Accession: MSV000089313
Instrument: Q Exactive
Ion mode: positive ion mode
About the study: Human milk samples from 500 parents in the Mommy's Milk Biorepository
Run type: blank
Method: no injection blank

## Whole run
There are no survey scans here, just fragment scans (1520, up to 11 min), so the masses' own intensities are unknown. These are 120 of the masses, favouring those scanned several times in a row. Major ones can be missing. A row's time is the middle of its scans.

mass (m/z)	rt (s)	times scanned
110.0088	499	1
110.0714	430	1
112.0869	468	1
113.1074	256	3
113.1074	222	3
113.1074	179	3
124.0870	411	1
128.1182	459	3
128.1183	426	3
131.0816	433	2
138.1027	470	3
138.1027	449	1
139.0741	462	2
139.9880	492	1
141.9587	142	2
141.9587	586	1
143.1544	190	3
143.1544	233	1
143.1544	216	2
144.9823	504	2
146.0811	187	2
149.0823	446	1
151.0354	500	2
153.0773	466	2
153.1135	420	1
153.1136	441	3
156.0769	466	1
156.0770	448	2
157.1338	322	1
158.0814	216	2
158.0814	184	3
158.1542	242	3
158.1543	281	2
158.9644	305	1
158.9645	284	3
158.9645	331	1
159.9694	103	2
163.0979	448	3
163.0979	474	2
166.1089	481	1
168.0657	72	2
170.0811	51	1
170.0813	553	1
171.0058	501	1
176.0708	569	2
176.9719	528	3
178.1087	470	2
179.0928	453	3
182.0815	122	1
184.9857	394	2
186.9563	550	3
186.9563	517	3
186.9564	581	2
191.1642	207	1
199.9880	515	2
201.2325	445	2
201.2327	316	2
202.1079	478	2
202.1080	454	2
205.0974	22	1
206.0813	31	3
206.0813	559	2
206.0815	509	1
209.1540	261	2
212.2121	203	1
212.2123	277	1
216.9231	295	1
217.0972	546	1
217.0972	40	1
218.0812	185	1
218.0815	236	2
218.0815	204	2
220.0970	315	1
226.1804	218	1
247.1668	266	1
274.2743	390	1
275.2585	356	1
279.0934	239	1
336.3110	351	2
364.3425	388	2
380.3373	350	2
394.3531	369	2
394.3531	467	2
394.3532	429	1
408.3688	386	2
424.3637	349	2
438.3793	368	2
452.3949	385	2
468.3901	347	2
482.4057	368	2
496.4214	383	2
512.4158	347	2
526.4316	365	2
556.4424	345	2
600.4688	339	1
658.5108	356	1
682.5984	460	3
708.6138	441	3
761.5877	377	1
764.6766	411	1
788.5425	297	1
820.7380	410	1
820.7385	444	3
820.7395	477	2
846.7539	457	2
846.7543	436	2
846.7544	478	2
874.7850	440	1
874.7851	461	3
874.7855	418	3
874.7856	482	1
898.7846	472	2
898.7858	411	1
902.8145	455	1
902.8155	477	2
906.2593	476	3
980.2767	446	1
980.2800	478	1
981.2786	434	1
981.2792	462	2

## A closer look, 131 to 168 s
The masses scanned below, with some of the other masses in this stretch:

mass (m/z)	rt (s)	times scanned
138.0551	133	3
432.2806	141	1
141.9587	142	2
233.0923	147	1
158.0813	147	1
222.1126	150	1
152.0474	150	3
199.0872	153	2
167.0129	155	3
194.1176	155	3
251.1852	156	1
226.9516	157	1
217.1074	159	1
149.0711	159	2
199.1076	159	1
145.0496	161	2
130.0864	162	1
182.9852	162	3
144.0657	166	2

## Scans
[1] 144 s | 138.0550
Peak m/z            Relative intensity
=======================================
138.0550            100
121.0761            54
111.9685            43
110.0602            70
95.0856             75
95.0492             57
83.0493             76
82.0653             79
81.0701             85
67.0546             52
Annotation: Ion formula C7H8NO2+; adduct and structure open.

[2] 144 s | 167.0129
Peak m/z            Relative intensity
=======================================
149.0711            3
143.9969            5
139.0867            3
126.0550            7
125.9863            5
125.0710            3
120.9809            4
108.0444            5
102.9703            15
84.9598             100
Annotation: Likely calcium adduct ion: CaC5H7N2O2+.

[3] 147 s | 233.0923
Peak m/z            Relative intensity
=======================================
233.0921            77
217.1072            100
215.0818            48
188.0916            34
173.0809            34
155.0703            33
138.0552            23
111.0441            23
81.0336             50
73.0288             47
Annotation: Ion formula C12H13N2O3+; adduct and structure open.
Peak formulas, by exact mass:
73.0288 = C3H5O2+
81.0336 = C5H5O+
111.0441 = C6H7O2+
138.0552 = C7H8NO2+ loss of C5H5NO
155.0703 = C8H11O3+ loss of C4H2N2
215.0818 = C12H11N2O2+ loss of H2O
233.0921 = C12H13N2O3+ precursor

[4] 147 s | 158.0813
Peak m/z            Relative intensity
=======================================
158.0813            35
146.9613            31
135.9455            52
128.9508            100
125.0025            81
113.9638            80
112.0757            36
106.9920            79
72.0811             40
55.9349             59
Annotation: C7H12NO3+; most likely C7H11NO3 as [M+H]+. No structure assigned. Much of the strong signal is not assigned to this ion.

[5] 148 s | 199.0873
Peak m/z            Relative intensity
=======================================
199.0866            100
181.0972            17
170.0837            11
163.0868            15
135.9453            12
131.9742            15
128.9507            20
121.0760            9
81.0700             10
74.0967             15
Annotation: Best ion formula, uncertain: C12H11N2O+. This scan alone may not settle the call.

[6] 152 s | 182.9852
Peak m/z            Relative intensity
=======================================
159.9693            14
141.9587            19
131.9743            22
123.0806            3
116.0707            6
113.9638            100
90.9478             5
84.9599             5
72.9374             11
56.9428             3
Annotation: Reads as inorganic or metal-containing ion.

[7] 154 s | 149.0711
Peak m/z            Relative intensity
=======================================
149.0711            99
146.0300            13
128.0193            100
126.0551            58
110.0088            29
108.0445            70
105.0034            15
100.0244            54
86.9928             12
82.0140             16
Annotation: Best ion formula, uncertain: C8H9N2O+. This scan alone may not settle the call. Much of the strong signal is not assigned to this ion.

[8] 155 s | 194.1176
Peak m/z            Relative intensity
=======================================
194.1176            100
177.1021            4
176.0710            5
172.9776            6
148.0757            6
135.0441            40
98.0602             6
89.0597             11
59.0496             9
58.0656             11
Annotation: C11H16NO2+; most likely C11H15NO2 as [M+H]+. No structure assigned.
Peak formulas, by exact mass:
58.0656 = C3H8N+
59.0496 = C3H7O+
98.0602 = C5H8NO+ loss of C6H8O
135.0441 = C8H7O2+ loss of C3H9N
148.0757 = C9H10NO+ loss of C2H6O
194.1176 = C11H16NO2+ precursor

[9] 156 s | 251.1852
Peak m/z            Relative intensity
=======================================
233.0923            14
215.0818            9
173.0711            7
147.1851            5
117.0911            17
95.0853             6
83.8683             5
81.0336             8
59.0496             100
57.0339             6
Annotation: [M+H]+ of C12H26O5, probably Tetrapropylene glycol, CC(O)COC(C)COC(C)COC(C)CO. Class: Organooxygen compounds.
Peak formulas, by exact mass:
57.0339 = C3H5O+
59.0496 = C3H7O+
81.0336 = C5H5O+
95.0853 = C7H11+
117.0911 = C6H13O2+
Chance of each structure for C12H26O5 [M+H]+:
Tetrapropylene glycol, CC(O)COC(C)COC(C)COC(C)CO: 70%
CC(O)COC(C)COCC(C)OCC(C)O: 3%
something else: 27%

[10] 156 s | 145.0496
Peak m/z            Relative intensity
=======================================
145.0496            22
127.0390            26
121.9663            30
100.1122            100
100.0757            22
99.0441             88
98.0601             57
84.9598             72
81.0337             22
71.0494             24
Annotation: Neutral losses: H2O to 127.0390, CH2O2 to 99.0441, CH2O2 + H2O to 81.0337, C2H2O3 to 71.0494. Low-mass fragments fit 127.0390 C6H7O3+, 99.0441 C5H7O2+, 81.0337 C5H5O+, 71.0494 C4H7O+. No formula scored well. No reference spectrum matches.

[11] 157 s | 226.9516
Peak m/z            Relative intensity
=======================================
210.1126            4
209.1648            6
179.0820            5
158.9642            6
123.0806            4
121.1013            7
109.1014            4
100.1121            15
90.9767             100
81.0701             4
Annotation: Reads as salt cluster ion.

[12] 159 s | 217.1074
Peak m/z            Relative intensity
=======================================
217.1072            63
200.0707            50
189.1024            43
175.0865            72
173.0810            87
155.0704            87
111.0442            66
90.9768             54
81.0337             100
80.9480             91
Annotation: Best ion formula, uncertain: C10H17O5+. This scan alone may not settle the call.

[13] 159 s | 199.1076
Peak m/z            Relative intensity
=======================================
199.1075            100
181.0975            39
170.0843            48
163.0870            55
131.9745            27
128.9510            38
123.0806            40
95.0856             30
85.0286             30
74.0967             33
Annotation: Best ion formula, uncertain: C9H15N2O3+.
Peak formulas, by exact mass:
74.0967 = C4H12N+
85.0286 = C4H5O2+
95.0856 = C7H11+
123.0806 = C8H11O+ loss of CH4N2O2
163.0870 = C9H11N2O+ loss of 2 H2O
181.0975 = C9H13N2O2+ loss of H2O
199.1075 = C9H15N2O3+ precursor
Chance of each structure for C9H14N2O3 [M+H]+:
Metharbital, CCC1(CC)C(=O)NC(=O)N(C)C1=O: 46%
something else: 54%

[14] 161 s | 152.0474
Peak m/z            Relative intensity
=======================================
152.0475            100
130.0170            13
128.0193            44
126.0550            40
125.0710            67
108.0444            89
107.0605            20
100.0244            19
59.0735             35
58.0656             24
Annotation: Ion formula C6H11KNO+; adduct and structure open. This ion alone may not settle the call. Much of the strong signal is not assigned to this ion.

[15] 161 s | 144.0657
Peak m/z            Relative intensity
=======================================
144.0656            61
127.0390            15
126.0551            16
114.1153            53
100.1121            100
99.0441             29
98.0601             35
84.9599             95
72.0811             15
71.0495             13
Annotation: Ion formula C6H10NO3+; adduct and structure open. Much of the strong signal is not assigned to this ion.

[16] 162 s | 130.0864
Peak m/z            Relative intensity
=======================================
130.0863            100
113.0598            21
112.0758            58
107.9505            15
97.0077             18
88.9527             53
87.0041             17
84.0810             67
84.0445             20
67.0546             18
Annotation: C6H12NO2+; most likely C6H11NO2 as [M+H]+. No structure assigned.
Peak formulas, by exact mass:
67.0546 = C5H7+ loss of CH5NO2
84.0445 = C4H6NO+ loss of C2H6O
84.0810 = C5H10N+ loss of CH2O2
112.0758 = C6H10NO+ loss of H2O
113.0598 = C6H9O2+ loss of NH3
130.0863 = C6H12NO2+ precursor

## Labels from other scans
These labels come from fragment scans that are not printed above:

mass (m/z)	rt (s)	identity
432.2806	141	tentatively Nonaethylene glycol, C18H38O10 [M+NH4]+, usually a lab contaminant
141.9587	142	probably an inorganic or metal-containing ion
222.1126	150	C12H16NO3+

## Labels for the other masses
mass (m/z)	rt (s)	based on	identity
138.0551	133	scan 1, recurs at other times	probably C7H8NO2+ (perhaps background, or a peak's tail)
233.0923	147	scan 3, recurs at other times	C12H13N2O3+ (perhaps background, or a peak's tail)
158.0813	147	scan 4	probably C7H11NO3 [M+H]+ (the spectrum may be mixed)
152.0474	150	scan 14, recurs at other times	probably C6H11KNO+ (the spectrum may be mixed) (perhaps background, or a peak's tail)
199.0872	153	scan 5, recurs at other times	tentatively C12H11N2O+ (perhaps background, or a peak's tail)
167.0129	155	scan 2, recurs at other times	probably a calcium adduct ion (perhaps background, or a peak's tail)
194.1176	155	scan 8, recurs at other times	probably C11H15NO2 [M+H]+ (perhaps background, or a peak's tail)
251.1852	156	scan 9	likely Tetrapropylene glycol, C12H26O5 [M+H]+, usually a lab contaminant
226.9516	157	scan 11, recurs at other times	probably a salt cluster ion (perhaps background, or a peak's tail)
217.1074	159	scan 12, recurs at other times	tentatively C10H17O5+ (perhaps background, or a peak's tail)
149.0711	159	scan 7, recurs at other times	tentatively C8H9N2O+ (the spectrum may be mixed) (perhaps background, or a peak's tail)
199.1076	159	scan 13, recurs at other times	tentatively C9H15N2O3+ (perhaps background, or a peak's tail)
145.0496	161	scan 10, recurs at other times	no label (perhaps background, or a peak's tail)
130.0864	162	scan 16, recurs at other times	probably C6H11NO2 [M+H]+ (perhaps background, or a peak's tail)
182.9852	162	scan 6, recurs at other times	probably an inorganic or metal-containing ion (perhaps background, or a peak's tail)
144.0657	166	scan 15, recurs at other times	probably C6H10NO3+ (the spectrum may be mixed) (perhaps background, or a peak's tail)